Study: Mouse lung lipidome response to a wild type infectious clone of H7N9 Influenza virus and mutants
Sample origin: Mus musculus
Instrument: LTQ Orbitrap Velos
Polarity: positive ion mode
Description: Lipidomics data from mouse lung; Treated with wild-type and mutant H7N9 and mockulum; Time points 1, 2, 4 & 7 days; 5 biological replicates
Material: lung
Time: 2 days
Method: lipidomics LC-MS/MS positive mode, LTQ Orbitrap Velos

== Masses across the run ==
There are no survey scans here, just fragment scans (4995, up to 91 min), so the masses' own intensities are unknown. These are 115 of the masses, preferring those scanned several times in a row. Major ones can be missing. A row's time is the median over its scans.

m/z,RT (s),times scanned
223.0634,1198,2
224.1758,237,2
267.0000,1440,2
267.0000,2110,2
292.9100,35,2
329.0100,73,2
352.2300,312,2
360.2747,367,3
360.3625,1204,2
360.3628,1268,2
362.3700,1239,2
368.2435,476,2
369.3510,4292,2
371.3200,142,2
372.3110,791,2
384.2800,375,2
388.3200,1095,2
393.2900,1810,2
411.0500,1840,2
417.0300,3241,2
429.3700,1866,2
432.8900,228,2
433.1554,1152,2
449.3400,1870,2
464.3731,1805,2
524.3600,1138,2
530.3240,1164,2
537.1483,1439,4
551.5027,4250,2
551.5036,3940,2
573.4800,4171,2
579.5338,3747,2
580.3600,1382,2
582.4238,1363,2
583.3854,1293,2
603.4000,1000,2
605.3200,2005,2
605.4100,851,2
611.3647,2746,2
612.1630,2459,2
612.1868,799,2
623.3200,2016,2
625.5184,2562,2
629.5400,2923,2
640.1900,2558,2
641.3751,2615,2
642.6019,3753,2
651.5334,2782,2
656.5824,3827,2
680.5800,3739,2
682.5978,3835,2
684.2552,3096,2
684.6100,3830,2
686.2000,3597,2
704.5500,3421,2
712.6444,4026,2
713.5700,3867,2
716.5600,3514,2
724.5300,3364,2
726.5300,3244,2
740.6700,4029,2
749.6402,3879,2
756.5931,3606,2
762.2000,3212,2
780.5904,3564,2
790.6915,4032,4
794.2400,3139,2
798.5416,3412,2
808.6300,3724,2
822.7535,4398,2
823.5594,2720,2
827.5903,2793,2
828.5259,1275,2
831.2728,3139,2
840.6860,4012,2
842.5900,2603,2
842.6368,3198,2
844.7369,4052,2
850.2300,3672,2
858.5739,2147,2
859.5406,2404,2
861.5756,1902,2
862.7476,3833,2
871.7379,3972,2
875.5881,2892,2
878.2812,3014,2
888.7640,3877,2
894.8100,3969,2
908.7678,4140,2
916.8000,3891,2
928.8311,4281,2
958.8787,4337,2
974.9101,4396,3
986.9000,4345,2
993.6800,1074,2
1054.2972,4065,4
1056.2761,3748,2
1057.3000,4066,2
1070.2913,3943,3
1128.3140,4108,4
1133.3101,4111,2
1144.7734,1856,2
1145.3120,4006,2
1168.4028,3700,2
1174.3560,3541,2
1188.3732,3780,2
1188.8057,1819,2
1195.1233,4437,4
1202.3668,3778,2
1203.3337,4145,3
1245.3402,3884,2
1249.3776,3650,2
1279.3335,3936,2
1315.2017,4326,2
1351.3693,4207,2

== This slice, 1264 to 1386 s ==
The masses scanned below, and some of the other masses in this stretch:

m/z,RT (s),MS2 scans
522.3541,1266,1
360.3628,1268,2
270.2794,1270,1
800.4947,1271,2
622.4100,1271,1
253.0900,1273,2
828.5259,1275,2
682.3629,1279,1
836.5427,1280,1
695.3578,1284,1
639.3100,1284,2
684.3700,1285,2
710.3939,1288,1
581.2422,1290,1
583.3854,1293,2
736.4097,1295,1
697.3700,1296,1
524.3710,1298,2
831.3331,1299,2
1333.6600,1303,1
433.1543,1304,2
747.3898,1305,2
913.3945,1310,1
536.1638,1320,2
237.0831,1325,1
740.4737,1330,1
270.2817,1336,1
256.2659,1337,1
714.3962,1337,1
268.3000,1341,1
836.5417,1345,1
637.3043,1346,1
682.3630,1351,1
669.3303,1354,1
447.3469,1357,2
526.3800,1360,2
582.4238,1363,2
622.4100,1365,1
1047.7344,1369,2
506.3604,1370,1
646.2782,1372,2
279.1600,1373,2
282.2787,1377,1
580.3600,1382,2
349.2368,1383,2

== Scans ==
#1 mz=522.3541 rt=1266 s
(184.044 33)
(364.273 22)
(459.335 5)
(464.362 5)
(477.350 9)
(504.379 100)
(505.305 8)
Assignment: Ion formula probably C26H53NO7P+. A better scan would help confirm this. Some main peaks are unassigned, so the spectrum may be mixed.

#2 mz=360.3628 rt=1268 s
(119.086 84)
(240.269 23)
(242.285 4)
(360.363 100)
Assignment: [M]+ of C25H46N; a weak lead is (4-ethylphenyl)methyl-dimethyl-tetradecylazanium, CCCCCCCCCCCCCC[N+](C)(C)Cc1ccc(CC)cc1 or something close to it. Class: Benzene and substituted derivatives.
Peaks: m/z 360.363 precursor; m/z 242.285 C16H36N+; m/z 240.269 C16H34N+; m/z 119.086 C9H11+
Possible structures for C25H46N [M]+ (probability): (4-ethylphenyl)methyl-dimethyl-tetradecylazanium, CCCCCCCCCCCCCC[N+](C)(C)Cc1ccc(CC)cc1 37%; other 63%

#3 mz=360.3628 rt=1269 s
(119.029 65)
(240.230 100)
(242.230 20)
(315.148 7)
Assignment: Composition C25H46N+; not identified further. A better scan would help confirm this. Some main peaks are unassigned, so the spectrum may be mixed.

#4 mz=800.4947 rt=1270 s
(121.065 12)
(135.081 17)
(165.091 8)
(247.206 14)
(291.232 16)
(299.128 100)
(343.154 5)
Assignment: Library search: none. Formula: undetermined. Low-mass fragments fit 135.081 C9H11O+, 121.065 C8H9O+.

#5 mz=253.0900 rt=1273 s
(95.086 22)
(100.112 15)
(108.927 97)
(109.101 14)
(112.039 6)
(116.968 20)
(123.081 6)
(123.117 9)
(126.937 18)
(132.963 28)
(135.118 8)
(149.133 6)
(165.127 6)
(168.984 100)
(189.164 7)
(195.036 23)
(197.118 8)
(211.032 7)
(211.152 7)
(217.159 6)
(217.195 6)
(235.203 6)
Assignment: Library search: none. Formula: undetermined. Low-mass fragments fit 149.133 C11H17+, 135.118 C10H15+, 123.117 C9H15+, 123.081 C8H11O+, 112.039 C5H6NO2+, 109.101 C8H13+, 95.086 C7H11+.

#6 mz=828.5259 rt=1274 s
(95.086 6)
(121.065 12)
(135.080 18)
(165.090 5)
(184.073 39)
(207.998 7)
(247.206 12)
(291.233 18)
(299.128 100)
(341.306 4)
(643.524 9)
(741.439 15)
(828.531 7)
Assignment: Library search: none. Formula: undetermined. Low-mass fragments fit 135.080 C9H11O+, 121.065 C8H9O+, 95.086 C7H11+.

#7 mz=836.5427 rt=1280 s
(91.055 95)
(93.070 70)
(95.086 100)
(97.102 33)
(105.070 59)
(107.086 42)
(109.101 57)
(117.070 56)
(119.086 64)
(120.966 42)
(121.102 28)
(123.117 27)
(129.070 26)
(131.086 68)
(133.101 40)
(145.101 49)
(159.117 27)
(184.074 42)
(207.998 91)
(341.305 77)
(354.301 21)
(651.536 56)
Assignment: [M+H]+ of PS 40:6, C46H78NO10P (rule-based lipid annotation). Only the total of carbons and double bonds is known.
Peaks: m/z 354.301 C21H40NO3+; m/z 341.305 C21H41O3+; m/z 159.117 C12H15+; m/z 145.101 C11H13+; m/z 133.101 C10H13+; m/z 131.086 C10H11+; m/z 129.070 C10H9+; m/z 123.117 C9H15+; m/z 121.102 C9H13+; m/z 119.086 C9H11+; m/z 117.070 C9H9+; m/z 109.101 C8H13+; m/z 107.086 C8H11+; m/z 105.070 C8H9+; m/z 97.102 C7H13+; m/z 95.086 C7H11+; m/z 93.070 C7H9+; m/z 91.055 C7H7+

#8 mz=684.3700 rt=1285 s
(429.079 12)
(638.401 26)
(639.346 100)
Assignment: Likely siloxane background ion. A better scan would help confirm this.

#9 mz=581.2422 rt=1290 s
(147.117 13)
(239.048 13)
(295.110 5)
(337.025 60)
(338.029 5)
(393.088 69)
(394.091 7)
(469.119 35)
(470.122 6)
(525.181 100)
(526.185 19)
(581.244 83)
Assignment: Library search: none. Formula: undetermined. Precursor loses C4H8 to 525.181. Low-mass fragments fit 147.117 C11H15+.

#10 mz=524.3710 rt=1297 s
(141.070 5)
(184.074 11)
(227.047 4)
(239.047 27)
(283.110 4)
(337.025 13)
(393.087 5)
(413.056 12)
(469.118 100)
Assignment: Composition C26H55NO7P+; not identified further. Some main peaks are unassigned, so the spectrum may be mixed.

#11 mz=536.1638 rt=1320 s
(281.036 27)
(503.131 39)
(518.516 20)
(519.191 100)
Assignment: Likely siloxane background ion. A better scan would help confirm this.

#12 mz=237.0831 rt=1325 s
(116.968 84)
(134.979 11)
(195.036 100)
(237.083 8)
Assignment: Likely inorganic or metal-containing ion.

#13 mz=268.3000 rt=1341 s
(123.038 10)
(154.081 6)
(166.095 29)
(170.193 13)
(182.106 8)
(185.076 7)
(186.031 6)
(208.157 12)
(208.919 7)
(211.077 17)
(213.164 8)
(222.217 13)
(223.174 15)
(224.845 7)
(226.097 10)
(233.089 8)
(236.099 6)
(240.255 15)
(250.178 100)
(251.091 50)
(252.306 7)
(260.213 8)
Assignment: Ion formula probably C18H38N+. Some main peaks are unassigned, so the spectrum may be mixed.

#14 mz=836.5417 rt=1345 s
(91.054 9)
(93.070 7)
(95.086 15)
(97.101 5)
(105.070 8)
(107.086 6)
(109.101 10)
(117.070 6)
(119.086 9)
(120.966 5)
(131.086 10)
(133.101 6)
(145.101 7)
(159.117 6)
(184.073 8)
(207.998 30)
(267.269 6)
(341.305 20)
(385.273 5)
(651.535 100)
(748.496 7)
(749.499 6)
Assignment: Level 3: PS 40:6 | C46H78NO10P | [M+H]+.
Peaks: m/z 341.305 C21H41O3+; m/z 267.269 C18H35O+; m/z 159.117 C12H15+; m/z 145.101 C11H13+; m/z 133.101 C10H13+; m/z 131.086 C10H11+; m/z 119.086 C9H11+; m/z 117.070 C9H9+; m/z 109.101 C8H13+; m/z 107.086 C8H11+; m/z 105.070 C8H9+; m/z 97.101 C7H13+; m/z 95.086 C7H11+; m/z 93.070 C7H9+; m/z 91.054 C7H7+

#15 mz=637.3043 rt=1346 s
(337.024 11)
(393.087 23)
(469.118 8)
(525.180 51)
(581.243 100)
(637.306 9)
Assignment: Tentatively CC(C)(C)c1ccc(OP2(=O)OCC3(CO2)COP(=O)(Oc2ccc(C(C)(C)C)cc2C(C)(C)C)OC3)c(C(C)(C)C)c1 (C33H50O8P2, [M+H]+). A better scan would help confirm this.
Peaks: m/z 637.306 precursor; m/z 581.243 C29H43O8P2+ loss of C4H8; m/z 525.180 C25H35O8P2+; m/z 469.118 C21H27O8P2+; m/z 393.087 C15H23O8P2+; m/z 337.024 C11H15O8P2+
Possible structures for C33H50O8P2 [M+H]+ (probability): CC(C)(C)c1ccc(OP2(=O)OCC3(CO2)COP(=O)(Oc2ccc(C(C)(C)C)cc2C(C)(C)C)OC3)c(C(C)(C)C)c1 57%; other 43%

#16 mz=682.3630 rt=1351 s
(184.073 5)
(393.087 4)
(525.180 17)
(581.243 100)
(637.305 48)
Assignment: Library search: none. Candidate ion formulas, none certain: C31H56NO15+, score 0.74. Under C31H56NO15+: assigned ions: 637.305 C29H49O15+, 581.243 C25H41O15+, 525.180 C21H33O15+, 393.087 C11H21O15+. Precursor loses C2H7N to 637.305.

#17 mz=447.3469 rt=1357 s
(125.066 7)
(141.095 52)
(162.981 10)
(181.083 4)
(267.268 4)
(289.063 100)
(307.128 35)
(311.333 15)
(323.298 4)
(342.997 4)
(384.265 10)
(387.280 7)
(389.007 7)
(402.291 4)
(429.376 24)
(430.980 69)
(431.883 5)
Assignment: Ion formula probably C28H47O4+. A better scan would help confirm this. Some main peaks are unassigned, so the spectrum may be mixed.

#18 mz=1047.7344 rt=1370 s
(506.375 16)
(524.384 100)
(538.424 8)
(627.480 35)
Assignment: Composition C52H109N2O14P2+; not identified further. A better scan would help confirm this. Some main peaks are unassigned, so the spectrum may be mixed.

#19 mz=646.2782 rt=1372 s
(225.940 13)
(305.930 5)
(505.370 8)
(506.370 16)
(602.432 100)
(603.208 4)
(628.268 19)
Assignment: Ion formula probably C32H44N3O9S+. A better scan would help confirm this. Some main peaks are unassigned, so the spectrum may be mixed.

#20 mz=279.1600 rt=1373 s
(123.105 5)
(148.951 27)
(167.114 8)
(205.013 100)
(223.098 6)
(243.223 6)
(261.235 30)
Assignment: Composition C16H23O4+; not identified further. A better scan would help confirm this. Some main peaks are unassigned, so the spectrum may be mixed.

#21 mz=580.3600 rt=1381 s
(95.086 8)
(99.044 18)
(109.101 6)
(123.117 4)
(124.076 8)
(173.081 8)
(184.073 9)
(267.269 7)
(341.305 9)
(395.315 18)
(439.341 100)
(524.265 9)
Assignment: Composition C28H55NO9P+; not identified further. Class: Glycerophospholipids.
Peaks: m/z 439.341 C26H47O5+; m/z 395.315 C24H43O4+; m/z 341.305 C21H41O3+; m/z 267.269 C18H35O+; m/z 184.073 C5H15NO4P+; m/z 173.081 C8H13O4+; m/z 124.076 C7H10NO+; m/z 123.117 C9H15+; m/z 109.101 C8H13+; m/z 99.044 C5H7O2+; m/z 95.086 C7H11+

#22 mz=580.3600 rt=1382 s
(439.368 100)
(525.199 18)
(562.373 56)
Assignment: A weak lead: PE 23:1;O, C28H54NO9P, [M+H]+. A better scan would help confirm this.

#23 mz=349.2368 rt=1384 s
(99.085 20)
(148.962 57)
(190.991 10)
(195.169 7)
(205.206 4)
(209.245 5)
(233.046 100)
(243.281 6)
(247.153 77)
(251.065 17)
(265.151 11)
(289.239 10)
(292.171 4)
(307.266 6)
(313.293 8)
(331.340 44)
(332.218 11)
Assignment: Composition C21H33O4+; not identified further. A better scan would help confirm this. Some main peaks are unassigned, so the spectrum may be mixed.

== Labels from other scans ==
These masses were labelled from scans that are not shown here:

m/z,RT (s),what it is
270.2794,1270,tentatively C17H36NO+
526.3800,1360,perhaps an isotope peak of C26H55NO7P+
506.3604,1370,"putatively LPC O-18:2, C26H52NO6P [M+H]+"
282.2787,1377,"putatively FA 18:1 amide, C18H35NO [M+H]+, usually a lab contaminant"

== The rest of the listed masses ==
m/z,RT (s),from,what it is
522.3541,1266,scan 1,tentatively C26H53NO7P+ (the spectrum may be mixed)
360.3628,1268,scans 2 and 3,"tentatively (4-ethylphenyl)methyl-dimethyl-tetradecylazanium or an isomer, C25H46N [M]+, usually a lab contaminant"
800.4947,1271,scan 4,unlabelled
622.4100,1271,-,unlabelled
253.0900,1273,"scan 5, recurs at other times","unlabelled (perhaps background, or a peak's tail)"
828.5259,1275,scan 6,unlabelled
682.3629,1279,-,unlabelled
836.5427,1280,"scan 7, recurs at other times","PS 40:6, C46H78NO10P [M+H]+ (perhaps background, or a peak's tail)"
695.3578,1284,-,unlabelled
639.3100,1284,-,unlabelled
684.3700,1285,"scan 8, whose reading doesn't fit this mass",unlabelled
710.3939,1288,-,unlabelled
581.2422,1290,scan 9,unlabelled
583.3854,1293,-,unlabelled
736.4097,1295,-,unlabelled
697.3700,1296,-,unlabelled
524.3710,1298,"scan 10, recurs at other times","probably C26H55NO7P+ (the spectrum may be mixed) (perhaps background, or a peak's tail)"
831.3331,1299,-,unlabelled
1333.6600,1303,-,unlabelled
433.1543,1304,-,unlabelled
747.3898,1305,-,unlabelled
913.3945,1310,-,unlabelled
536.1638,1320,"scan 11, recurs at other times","probably a siloxane background ion (perhaps background, or a peak's tail)"
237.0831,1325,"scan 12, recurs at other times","probably an inorganic or metal-containing ion (perhaps background, or a peak's tail)"
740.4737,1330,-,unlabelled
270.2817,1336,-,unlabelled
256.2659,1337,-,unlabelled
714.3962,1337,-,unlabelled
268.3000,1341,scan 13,tentatively C18H38N+ (the spectrum may be mixed)
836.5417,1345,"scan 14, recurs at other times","PS 40:6, C46H78NO10P [M+H]+ (perhaps background, or a peak's tail)"
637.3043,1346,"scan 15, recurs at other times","tentatively CC(C)(C)c1ccc(OP2(=O)OCC3(CO2)COP(=O)(Oc2ccc(C(C)(C)C)cc2C(C)(C)C)OC3)c(C(C)(C)C)c1, C33H50O8P2 [M+H]+, usually a lab contaminant (perhaps background, or a peak's tail)"
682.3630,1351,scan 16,unlabelled
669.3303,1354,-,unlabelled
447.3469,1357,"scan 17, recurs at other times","tentatively C28H47O4+ (the spectrum may be mixed) (perhaps background, or a peak's tail)"
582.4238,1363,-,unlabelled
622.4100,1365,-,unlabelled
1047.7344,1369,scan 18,probably C52H109N2O14P2+ (the spectrum may be mixed)
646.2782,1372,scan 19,tentatively C32H44N3O9S+ (the spectrum may be mixed)
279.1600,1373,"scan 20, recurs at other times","probably C16H23O4+ (the spectrum may be mixed) (perhaps background, or a peak's tail)"
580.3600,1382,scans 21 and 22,"tentatively PE 23:1;O, C28H54NO9P [M+H]+"
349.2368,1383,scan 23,probably C21H33O4+ (the spectrum may be mixed)